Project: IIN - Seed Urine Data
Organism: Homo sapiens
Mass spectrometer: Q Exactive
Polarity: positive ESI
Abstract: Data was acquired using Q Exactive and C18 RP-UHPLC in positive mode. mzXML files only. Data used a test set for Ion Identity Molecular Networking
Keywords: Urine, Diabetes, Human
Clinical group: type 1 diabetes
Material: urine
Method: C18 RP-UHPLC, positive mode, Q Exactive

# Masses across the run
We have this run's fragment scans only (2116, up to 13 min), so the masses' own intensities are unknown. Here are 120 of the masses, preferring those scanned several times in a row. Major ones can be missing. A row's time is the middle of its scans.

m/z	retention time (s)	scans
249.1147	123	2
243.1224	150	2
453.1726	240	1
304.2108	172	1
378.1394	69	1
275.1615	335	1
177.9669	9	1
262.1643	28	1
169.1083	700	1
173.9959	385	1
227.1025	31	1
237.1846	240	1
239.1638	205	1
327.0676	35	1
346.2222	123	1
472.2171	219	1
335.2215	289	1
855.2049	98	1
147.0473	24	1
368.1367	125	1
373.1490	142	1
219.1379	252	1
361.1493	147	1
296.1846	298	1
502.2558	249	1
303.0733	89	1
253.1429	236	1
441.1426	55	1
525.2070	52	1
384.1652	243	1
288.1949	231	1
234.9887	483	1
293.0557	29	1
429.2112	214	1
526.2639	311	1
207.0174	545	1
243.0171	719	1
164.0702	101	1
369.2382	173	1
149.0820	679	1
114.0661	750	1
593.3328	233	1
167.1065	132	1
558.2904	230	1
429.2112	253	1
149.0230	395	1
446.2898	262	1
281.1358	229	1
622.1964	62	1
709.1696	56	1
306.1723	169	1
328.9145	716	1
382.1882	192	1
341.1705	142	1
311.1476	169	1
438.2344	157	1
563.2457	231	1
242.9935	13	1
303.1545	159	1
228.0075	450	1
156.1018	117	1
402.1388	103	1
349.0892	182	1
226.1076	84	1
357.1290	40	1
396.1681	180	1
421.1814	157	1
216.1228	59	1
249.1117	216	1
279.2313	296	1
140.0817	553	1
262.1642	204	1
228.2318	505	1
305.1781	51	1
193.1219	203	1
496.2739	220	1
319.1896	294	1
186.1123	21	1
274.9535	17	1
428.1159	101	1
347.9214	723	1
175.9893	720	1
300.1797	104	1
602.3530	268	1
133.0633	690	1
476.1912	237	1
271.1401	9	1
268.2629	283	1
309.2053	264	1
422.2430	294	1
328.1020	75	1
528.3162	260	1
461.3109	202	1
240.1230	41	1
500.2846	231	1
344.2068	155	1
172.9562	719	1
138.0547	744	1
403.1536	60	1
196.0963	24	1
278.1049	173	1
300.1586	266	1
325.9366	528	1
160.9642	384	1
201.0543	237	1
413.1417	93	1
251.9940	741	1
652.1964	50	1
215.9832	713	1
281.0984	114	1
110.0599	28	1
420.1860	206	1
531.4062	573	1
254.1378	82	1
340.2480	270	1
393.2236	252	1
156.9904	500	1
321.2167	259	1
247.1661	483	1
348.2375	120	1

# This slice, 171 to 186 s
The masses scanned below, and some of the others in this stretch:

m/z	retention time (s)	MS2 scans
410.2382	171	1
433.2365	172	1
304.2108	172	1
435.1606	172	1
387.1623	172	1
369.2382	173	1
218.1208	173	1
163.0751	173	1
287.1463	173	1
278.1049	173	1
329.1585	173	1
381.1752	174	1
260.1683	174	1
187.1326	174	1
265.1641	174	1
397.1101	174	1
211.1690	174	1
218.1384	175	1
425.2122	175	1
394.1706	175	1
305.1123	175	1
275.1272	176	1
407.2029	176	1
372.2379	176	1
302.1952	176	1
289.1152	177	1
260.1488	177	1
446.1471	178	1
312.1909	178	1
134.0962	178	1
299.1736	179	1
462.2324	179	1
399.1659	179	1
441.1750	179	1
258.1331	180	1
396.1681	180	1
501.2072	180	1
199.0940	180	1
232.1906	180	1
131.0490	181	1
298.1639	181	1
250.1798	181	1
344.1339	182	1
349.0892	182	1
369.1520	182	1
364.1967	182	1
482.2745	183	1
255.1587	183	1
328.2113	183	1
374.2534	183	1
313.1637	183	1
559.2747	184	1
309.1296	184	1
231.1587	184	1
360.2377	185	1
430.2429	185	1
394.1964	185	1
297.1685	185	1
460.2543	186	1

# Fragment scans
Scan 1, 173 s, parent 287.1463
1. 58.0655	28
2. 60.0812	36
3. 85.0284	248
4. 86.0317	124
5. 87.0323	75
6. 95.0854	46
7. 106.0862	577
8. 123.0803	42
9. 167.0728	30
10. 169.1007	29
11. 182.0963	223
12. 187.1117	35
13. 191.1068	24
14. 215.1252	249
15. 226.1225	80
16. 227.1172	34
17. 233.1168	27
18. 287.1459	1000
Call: Ion formula C12H24NaO6+; adduct and structure open. This scan alone may not settle the call.

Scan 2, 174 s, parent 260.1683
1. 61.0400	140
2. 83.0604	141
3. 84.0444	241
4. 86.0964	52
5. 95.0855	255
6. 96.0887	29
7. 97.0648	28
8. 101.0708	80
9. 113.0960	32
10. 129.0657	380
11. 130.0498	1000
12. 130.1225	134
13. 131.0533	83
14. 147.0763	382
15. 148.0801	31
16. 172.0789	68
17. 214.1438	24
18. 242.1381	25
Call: Tentatively 4-methylhexanoylglutamine, CCC(C)CCC(=O)NC(CCC(N)=O)C(=O)O or a related isomer (C12H22N2O4, [M+H]+). What was isolated is the M+1 isotope of that ion. (p = 0.52)

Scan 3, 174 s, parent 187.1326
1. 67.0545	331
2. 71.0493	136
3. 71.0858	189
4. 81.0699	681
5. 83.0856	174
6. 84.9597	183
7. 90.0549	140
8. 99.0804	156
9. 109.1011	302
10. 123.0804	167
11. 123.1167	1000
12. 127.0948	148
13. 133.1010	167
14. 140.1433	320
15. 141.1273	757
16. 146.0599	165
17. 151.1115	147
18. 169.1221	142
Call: Ion C10H19O3+, likely [M+H]+ of C10H18O3; structure open. (p = 0.91).
Fragment ions: 67.0545 C5H7+; 71.0493 C4H7O+; 71.0858 C5H11+; 81.0699 C6H9+; 83.0856 C6H11+; 99.0804 C6H11O+ loss of C4H8O2; 109.1011 C8H13+ loss of C2H6O3; 123.0804 C8H11O+; 123.1167 C9H15+ loss of CH2O2 + H2O; 133.1010 C10H13+ loss of 3 H2O; 141.1273 C9H17O+ loss of CH2O2; 151.1115 C10H15O+ loss of 2 H2O; 169.1221 C10H17O2+ loss of H2O

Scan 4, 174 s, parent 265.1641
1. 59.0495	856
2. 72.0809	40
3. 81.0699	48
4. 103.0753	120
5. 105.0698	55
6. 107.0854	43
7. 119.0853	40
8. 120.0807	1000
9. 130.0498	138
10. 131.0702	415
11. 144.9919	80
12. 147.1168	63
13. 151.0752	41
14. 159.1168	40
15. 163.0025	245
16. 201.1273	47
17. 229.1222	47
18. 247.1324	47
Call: Fragments with one fitting formula: 131.0702 C6H11O3+, 120.0807 C8H10N+, 103.0753 C5H11O2+, 59.0495 C3H7O+. Possible markers: 120.0807 (phenylalanine immonium).

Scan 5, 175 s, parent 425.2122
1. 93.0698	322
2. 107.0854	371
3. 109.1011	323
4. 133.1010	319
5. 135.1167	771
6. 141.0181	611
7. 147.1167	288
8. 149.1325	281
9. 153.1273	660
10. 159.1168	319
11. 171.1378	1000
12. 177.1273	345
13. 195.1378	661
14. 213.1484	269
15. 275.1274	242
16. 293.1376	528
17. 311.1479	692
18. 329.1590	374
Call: Candidate ion formulas, none certain: C17H33N2O10+, score 0.57. Assuming C17H33N2O10+: assigned product ions: 329.1590 C16H25O7+, 311.1479 C16H23O6+, 293.1376 C16H21O5+, 275.1274 C16H19O4+, 213.1484 C12H21O3+, 195.1378 C12H19O2+, 177.1273 C12H17O+, 171.1378 C10H19O2+, 159.1168 C12H15+, 153.1273 C10H17O+, 149.1325 C11H17+, 147.1167 C11H15+, 141.0181 C6H5O4+, 135.1167 C10H15+, 133.1010 C10H13+, 109.1011 C8H13+, 107.0854 C8H11+, 93.0698 C7H9+.

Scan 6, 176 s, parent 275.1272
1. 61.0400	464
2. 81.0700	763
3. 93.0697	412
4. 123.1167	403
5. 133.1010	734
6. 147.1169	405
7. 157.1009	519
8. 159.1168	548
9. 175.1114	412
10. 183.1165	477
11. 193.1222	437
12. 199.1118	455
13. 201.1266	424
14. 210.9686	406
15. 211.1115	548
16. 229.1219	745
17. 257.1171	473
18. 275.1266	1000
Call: Ion formula C16H19O4+; adduct and structure open. (p = 0.99).
Fragment ions: 81.0700 C6H9+; 93.0697 C7H9+; 123.1167 C9H15+; 133.1010 C10H13+; 147.1169 C11H15+; 157.1009 C12H13+; 159.1168 C12H15+; 175.1114 C12H15O+; 183.1165 C14H15+ loss of C2H4O4; 193.1222 C12H17O2+ loss of C4H2O2; 199.1118 C14H15O+ loss of C2H4O3; 201.1266 C14H17O+ loss of C2H2O3; 211.1115 C15H15O+ loss of CH2O2 + H2O; 229.1219 C15H17O2+ loss of CH2O2; 257.1171 C16H17O3+ loss of H2O; 275.1266 precursor

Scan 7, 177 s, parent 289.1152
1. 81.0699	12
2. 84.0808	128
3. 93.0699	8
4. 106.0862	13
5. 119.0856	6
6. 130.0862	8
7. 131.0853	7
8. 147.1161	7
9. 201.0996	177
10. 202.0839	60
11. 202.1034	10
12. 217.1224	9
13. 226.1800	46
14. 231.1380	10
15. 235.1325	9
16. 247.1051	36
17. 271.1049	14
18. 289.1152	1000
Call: Ion C13H18N2NaO4+, likely [M+Na]+ of C13H18N2O4; structure open. (p = 0.86). Likely class: Carboxylic acids and derivatives.
Fragment ions: 81.0699 C6H9+; 84.0808 C5H10N+; 93.0699 C7H9+; 106.0862 C4H12NO2+; 130.0862 C6H12NO2+; 201.0996 C10H14N2NaO+ loss of C3H4O3; 202.0839 C10H13NNaO2+ loss of C3H5NO2; 247.1051 C11H16N2NaO3+ loss of C2H2O; 271.1049 C13H16N2NaO3+ loss of H2O; 289.1152 precursor

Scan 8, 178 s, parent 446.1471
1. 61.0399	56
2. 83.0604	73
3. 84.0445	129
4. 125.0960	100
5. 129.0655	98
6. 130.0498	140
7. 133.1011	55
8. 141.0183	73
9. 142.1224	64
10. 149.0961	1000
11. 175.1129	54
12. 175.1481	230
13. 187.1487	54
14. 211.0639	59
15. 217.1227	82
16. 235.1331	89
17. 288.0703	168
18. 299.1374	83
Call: Fragments with one fitting formula: 149.0961 C10H13O+, 141.0183 C6H5O4+, 133.1011 C10H13+, 130.0498 C5H8NO3+, 129.0655 C5H9N2O2+, 125.0960 C8H13O+, 84.0445 C4H6NO+, 83.0604 C4H7N2+. Candidate ion formulas, none certain: C22H25ClN3O5+, score 0.21; C21H25N3O6P+, score 0.12.

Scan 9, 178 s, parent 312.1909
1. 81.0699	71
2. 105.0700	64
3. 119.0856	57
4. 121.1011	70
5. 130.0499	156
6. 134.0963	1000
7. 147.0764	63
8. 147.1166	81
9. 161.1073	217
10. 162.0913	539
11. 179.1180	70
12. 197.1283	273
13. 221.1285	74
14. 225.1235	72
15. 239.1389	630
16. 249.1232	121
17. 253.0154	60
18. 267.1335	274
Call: Ion formula probably C15H26N3O4+. Another ion of the same compound would help confirm this. (p = 0.50).
Fragment ions: 81.0699 C6H9+; 105.0700 C8H9+; 119.0856 C9H11+; 121.1011 C9H13+; 130.0499 C5H8NO3+; 134.0963 C9H12N+; 147.0764 C5H11N2O3+; 147.1166 C11H15+; 161.1073 C10H13N2+; 162.0913 C10H12NO+; 179.1180 C10H15N2O+; 197.1283 C10H17N2O2+; 221.1285 C12H17N2O2+ loss of C3H9NO2; 225.1235 C11H17N2O3+ loss of C4H9NO; 239.1389 C12H19N2O3+ loss of C3H7NO; 249.1232 C13H17N2O3+; 267.1335 C13H19N2O4+ loss of C2H7N

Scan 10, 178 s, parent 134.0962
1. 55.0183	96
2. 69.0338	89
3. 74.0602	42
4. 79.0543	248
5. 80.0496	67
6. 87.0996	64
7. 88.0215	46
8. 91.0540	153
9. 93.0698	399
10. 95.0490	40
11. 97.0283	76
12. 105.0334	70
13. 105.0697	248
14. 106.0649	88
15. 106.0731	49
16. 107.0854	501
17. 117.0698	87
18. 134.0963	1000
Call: Ion formula C9H12N+; adduct and structure open. (p = 0.99).
Fragment ions: 79.0543 C6H7+ loss of C3H5N; 80.0496 C5H6N+ loss of C4H6; 91.0540 C7H7+ loss of C2H5N; 93.0698 C7H9+ loss of C2H3N; 105.0697 C8H9+ loss of CH3N; 106.0649 C7H8N+ loss of C2H4; 107.0854 C8H11+ loss of HCN; 117.0698 C9H9+ loss of NH3; 134.0963 precursor

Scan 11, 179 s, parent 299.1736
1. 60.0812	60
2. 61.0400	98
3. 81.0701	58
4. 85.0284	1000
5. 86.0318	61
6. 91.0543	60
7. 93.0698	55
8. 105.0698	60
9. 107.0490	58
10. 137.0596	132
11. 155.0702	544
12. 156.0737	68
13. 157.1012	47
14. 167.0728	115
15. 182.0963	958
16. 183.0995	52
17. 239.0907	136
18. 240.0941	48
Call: Fragments with one fitting formula: 105.0698 C8H9+, 93.0698 C7H9+, 91.0543 C7H7+, 85.0284 C4H5O2+, 81.0701 C6H9+, 60.0812 C3H10N+. Possible markers: 85.0284 (the acylcarnitine marker).

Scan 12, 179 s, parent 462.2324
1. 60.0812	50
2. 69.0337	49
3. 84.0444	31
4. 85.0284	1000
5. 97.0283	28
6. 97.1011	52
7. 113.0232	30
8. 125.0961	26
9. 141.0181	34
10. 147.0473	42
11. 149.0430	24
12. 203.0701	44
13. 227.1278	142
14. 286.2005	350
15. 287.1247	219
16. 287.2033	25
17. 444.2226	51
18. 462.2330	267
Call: Ion C21H36NO10+, likely [M+H]+ of C21H35NO10; structure open. (p = 0.84).
Fragment ions: 60.0812 C3H10N+; 69.0337 C4H5O+; 85.0284 C4H5O2+; 97.1011 C7H13+; 203.0701 C12H11O3+; 227.1278 C12H19O4+; 286.2005 C15H28NO4+; 444.2226 C21H34NO9+ loss of H2O; 462.2330 precursor

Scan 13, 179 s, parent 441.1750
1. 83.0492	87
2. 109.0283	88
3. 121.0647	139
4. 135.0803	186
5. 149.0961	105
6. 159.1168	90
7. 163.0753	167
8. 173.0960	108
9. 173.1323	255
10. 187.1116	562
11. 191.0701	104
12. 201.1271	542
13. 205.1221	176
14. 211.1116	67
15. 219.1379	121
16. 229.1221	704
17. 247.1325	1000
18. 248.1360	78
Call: Ion C21H29O10+, likely [M+H]+ of C21H28O10; structure open. (p = 0.98).
Fragment ions: 83.0492 C5H7O+; 109.0283 C6H5O2+; 121.0647 C8H9O+; 135.0803 C9H11O+; 149.0961 C10H13O+; 159.1168 C12H15+; 163.0753 C10H11O2+; 173.0960 C12H13O+; 173.1323 C13H17+; 187.1116 C13H15O+; 191.0701 C11H11O3+; 201.1271 C14H17O+; 205.1221 C13H17O2+; 211.1116 C15H15O+; 219.1379 C14H19O2+; 229.1221 C15H17O2+; 247.1325 C15H19O3+

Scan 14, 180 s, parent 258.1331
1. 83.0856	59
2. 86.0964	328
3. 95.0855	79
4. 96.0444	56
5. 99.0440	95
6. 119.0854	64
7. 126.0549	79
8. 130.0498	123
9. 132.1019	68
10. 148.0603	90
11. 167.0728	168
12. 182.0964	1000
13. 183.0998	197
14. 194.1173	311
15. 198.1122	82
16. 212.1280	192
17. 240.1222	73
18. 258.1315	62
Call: Ion formula probably C12H20NO5+.

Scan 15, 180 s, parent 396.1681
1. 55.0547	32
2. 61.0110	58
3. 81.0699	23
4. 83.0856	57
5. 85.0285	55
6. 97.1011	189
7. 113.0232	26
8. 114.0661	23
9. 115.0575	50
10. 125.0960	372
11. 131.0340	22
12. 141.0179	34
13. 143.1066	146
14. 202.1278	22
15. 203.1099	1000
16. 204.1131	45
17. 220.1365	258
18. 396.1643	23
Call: Ion formula probably C16H30NO8S+. (p = 0.78).
Fragment ions: 61.0110 C2H5S+; 83.0856 C6H11+; 85.0285 C4H5O2+; 97.1011 C7H13+; 115.0575 C6H11S+; 125.0960 C8H13O+; 143.1066 C8H15O2+; 203.1099 C10H19O2S+; 220.1365 C10H22NO2S+; 396.1643 precursor

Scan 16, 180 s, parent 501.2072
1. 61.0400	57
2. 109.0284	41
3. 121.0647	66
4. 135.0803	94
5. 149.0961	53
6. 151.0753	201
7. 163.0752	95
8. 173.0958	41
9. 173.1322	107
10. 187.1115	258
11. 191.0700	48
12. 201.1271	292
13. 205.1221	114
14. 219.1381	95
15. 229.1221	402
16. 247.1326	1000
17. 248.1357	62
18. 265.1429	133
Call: Fragments with one fitting formula: 173.1322 C13H17+, 149.0961 C10H13O+, 135.0803 C9H11O+, 121.0647 C8H9O+. Candidate ion formulas, none certain: C22H33N2O11+, score 0.47.

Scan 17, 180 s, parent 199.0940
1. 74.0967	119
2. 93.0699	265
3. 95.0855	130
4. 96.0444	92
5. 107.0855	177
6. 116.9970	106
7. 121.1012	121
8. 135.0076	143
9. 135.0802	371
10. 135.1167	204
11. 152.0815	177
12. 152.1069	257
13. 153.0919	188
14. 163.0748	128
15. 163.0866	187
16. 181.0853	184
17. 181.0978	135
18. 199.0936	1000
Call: Fragments with one fitting formula: 152.0815 C7H10N3O+.

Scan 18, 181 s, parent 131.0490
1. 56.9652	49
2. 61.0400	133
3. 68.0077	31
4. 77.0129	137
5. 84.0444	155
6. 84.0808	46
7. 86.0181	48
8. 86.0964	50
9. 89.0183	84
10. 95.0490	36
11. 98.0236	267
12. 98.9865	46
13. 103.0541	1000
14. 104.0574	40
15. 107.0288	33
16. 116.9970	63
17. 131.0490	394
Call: Ion formula C9H7O+; adduct and structure open. (p = 0.94).
Candidates, with the chance of each: 0.05 Indenone, O=C1C=Cc2ccccc21 as [M+H]+; 0.05 Cinnamic acid, O=C(O)C=Cc1ccccc1 as [M+H-H2O]+; 0.90 not listed
Fragment ions: 103.0541 C8H7+ loss of CO; 131.0490 precursor

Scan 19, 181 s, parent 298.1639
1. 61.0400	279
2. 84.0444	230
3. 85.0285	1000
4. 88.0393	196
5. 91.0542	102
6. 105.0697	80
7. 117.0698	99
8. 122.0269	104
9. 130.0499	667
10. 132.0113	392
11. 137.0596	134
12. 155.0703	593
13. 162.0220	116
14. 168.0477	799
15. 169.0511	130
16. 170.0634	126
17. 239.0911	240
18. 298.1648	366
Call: Neutral losses: C3H9N to 239.0911. Fragments with one fitting formula: 155.0703 C8H11O3+, 130.0499 C5H8NO3+, 117.0698 C9H9+, 105.0697 C8H9+, 91.0542 C7H7+, 88.0393 C3H6NO2+, 85.0285 C4H5O2+, 84.0444 C4H6NO+. Possible markers: 84.0444 (glutamate or glutamine fragment).

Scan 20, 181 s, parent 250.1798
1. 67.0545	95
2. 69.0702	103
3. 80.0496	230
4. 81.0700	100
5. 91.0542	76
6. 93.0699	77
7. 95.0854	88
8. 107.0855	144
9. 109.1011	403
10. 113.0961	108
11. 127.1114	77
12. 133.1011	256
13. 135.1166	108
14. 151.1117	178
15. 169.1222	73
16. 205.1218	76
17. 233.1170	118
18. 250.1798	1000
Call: Ion C15H24NO2+, likely [M]+ of C15H24NO2; structure open. (p = 0.76).
Candidates for C15H24NO2 [M]+, with the chance of each: 0.49 10-pyridin-1-ium-1-yldecanoic acid, O=C(O)CCCCCCCCC[n+]1ccccc1; 0.51 not listed
Fragment ions: 67.0545 C5H7+; 69.0702 C5H9+; 80.0496 C5H6N+; 81.0700 C6H9+; 91.0542 C7H7+; 93.0699 C7H9+; 95.0854 C7H11+; 107.0855 C8H11+; 109.1011 C8H13+; 113.0961 C7H13O+; 127.1114 C8H15O+; 133.1011 C10H13+; 135.1166 C10H15+; 151.1117 C10H15O+ loss of C5H9NO; 169.1222 C10H17O2+ loss of C5H7N; 205.1218 C13H17O2+ loss of C2H7N; 250.1798 precursor

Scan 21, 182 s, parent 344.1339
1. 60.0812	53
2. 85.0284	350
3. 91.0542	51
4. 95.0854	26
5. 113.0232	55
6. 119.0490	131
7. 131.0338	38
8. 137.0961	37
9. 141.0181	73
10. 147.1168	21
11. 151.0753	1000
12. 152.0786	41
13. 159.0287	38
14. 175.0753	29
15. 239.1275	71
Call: Ion C15H22NO8+, likely [M+NH4]+ of C15H18O8; structure open. (p = 0.97).
Candidates for C15H18O8 [M+NH4]+, with the chance of each: 0.32 4-vinylguaiacol glucuronide, C=Cc1ccc(OC2OC(C(=O)O)C(O)C(O)C2O)c(OC)c1; 0.68 not listed
Fragment ions: 85.0284 C4H5O2+; 91.0542 C7H7+; 113.0232 C5H5O3+; 119.0490 C8H7O+; 141.0181 C6H5O4+; 151.0753 C9H11O2+; 239.1275 C13H19O4+

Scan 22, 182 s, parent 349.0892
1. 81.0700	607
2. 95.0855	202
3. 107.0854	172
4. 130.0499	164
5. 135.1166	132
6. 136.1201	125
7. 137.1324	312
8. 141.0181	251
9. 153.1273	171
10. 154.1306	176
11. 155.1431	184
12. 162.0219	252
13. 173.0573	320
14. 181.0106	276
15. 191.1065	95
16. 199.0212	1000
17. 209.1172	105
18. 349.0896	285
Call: Elutes with scan 21, and the two masses fit one molecule, C15H18O8, as [M+NH4]+ there and [M+Na]+ here. That would make the ion C15H18NaO8+.
Fragment ions: 81.0700 C6H9+; 95.0855 C7H11+; 107.0854 C8H11+; 135.1166 C10H15+; 141.0181 C6H5O4+; 173.0573 C9H10NaO2+; 181.0106 C6H6NaO5+; 191.1065 C12H15O2+; 199.0212 C6H8NaO6+; 209.1172 C12H17O3+; 349.0896 precursor

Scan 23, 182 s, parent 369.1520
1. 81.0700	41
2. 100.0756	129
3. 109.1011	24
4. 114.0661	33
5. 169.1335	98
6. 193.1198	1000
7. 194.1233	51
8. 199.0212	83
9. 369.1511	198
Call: Ion C16H26NaO8+, likely [M+Na]+ of C16H26O8; structure open. This scan alone may not settle the call. (p = 0.89).
Fragment ions: 81.0700 C6H9+; 193.1198 C10H18NaO2+; 199.0212 C6H8NaO6+; 369.1511 precursor

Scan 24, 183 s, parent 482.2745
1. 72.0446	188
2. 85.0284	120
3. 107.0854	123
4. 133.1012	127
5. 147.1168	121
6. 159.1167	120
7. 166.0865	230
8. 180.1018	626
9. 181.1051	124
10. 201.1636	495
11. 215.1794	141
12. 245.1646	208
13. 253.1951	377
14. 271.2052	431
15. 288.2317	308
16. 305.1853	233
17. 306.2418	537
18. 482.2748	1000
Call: Ion C25H40NO8+, likely [M+H]+ of C25H39NO8; structure open. (p = 0.87). Likely class: Steroids and steroid derivatives.
Fragment ions: 72.0446 C3H6NO+; 85.0284 C4H5O2+; 107.0854 C8H11+; 133.1012 C10H13+; 147.1168 C11H15+; 159.1167 C12H15+; 166.0865 C9H12NO2+; 180.1018 C10H14NO2+; 201.1636 C15H21+; 215.1794 C16H23+; 253.1951 C19H25+; 271.2052 C19H27O+; 288.2317 C19H30NO+; 306.2418 C19H32NO2+; 482.2748 precursor

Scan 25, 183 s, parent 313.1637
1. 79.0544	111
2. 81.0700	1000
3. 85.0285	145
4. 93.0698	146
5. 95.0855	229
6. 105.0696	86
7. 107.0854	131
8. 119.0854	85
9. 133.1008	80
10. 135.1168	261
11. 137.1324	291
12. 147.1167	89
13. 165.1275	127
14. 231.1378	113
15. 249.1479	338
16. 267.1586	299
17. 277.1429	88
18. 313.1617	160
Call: Ion formula C16H25O6+; adduct and structure open. (p = 1.00).
Fragment ions: 79.0544 C6H7+; 81.0700 C6H9+; 85.0285 C4H5O2+; 93.0698 C7H9+; 95.0855 C7H11+; 105.0696 C8H9+; 107.0854 C8H11+; 119.0854 C9H11+; 133.1008 C10H13+; 135.1168 C10H15+; 137.1324 C10H17+; 147.1167 C11H15+; 165.1275 C11H17O+; 231.1378 C15H19O2+; 249.1479 C15H21O3+ loss of CH2O2 + H2O; 267.1586 C15H23O4+ loss of CH2O2; 277.1429 C16H21O4+ loss of 2 H2O; 313.1617 precursor

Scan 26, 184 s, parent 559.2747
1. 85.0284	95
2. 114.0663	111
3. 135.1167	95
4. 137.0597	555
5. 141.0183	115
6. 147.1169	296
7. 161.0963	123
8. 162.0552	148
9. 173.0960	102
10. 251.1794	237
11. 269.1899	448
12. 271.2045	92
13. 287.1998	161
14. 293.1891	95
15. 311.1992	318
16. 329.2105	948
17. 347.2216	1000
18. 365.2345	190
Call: Ion C27H43O12+, likely [M+H]+ of C27H42O12; structure open. (p = 0.92). Likely class: Steroids and steroid derivatives.
Fragment ions: 85.0284 C4H5O2+; 135.1167 C10H15+; 137.0597 C8H9O2+; 141.0183 C6H5O4+; 147.1169 C11H15+; 161.0963 C11H13O+; 173.0960 C12H13O+; 251.1794 C19H23+; 269.1899 C19H25O+; 271.2045 C19H27O+; 287.1998 C19H27O2+; 293.1891 C21H25O+; 329.2105 C21H29O3+; 347.2216 C21H31O4+

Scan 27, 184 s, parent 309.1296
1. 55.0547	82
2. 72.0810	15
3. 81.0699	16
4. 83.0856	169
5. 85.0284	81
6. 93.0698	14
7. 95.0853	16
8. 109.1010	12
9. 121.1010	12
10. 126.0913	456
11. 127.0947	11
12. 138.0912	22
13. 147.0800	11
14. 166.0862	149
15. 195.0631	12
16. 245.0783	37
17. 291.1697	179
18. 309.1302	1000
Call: Ion formula probably C14H22NaO6+. Another ion of the same compound would help confirm this.

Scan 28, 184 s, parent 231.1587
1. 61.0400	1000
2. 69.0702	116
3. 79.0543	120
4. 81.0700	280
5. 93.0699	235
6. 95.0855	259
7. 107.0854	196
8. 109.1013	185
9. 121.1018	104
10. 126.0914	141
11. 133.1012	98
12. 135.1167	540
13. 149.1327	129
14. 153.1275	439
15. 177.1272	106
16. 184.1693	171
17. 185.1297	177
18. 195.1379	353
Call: Ion C12H23O4+, likely [M+H]+ of C12H22O4; structure open. (p = 0.94).
Fragment ions: 69.0702 C5H9+; 79.0543 C6H7+; 81.0700 C6H9+; 93.0699 C7H9+; 95.0855 C7H11+; 107.0854 C8H11+; 109.1013 C8H13+; 121.1018 C9H13+; 133.1012 C10H13+; 135.1167 C10H15+; 149.1327 C11H17+; 153.1275 C10H17O+ loss of C2H6O3; 177.1272 C12H17O+ loss of 3 H2O; 195.1379 C12H19O2+ loss of 2 H2O

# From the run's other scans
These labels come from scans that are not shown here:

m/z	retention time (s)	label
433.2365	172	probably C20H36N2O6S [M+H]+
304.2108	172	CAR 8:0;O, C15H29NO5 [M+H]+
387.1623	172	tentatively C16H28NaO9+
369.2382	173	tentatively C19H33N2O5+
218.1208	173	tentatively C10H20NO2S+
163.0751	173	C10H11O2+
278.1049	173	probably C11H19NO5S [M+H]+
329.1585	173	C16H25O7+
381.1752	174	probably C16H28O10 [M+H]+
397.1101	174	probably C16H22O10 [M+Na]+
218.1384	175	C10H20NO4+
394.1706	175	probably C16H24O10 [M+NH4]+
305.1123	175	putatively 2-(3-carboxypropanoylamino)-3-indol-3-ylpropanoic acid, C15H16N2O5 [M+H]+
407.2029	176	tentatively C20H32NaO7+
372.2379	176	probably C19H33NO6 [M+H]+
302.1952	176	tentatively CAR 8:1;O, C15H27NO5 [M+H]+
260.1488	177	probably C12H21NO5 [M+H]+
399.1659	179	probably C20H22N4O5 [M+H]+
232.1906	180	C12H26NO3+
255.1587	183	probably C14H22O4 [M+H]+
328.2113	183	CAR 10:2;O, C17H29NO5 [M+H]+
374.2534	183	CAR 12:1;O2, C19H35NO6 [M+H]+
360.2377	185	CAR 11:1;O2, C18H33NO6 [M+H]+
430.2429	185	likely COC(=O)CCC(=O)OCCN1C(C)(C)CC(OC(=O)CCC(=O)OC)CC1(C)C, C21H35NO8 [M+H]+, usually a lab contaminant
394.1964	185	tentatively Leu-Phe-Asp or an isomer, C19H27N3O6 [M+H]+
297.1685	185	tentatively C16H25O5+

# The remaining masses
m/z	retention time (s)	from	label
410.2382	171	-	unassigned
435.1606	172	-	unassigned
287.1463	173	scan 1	probably C12H24NaO6+
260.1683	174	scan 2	perhaps an isotope peak of C12H23N2O4+
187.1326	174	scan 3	probably C10H18O3 [M+H]+
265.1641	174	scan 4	unassigned
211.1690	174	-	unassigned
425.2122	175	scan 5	unassigned
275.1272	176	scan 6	C16H19O4+
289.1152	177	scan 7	probably C13H18N2O4 [M+Na]+
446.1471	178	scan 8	unassigned
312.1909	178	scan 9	tentatively C15H26N3O4+
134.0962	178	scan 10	C9H12N+
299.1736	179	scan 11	unassigned
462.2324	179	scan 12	probably C21H35NO10 [M+H]+
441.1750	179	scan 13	probably C21H28O10 [M+H]+
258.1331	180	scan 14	tentatively C12H20NO5+
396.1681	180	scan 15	tentatively C16H30NO8S+
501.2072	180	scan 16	unassigned
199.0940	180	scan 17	unassigned
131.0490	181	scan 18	C9H7O+
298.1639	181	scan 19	unassigned
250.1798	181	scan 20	probably C15H24NO2 [M]+
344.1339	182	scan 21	probably C15H18O8 [M+NH4]+
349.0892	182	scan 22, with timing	probably [M+Na]+ of the molecule that gives 344.1339 (C15H18O8)
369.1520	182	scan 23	probably C16H26O8 [M+Na]+
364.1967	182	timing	probably [M+NH4]+ of the molecule that gives 369.1520 (C16H26O8)
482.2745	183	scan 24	probably C25H39NO8 [M+H]+
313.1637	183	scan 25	C16H25O6+
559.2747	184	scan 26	probably C27H42O12 [M+H]+
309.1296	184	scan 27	tentatively C14H22NaO6+
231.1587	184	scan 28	probably C12H22O4 [M+H]+
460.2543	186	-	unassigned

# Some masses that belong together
- At 182 s, 2 masses probably come from one molecule, C15H18O8: 344.1339 [M+NH4]+ and 349.0892 [M+Na]+.
- At 182 s, 2 masses probably come from one molecule, C16H26O8: 369.1520 [M+Na]+ and 364.1967 [M+NH4]+.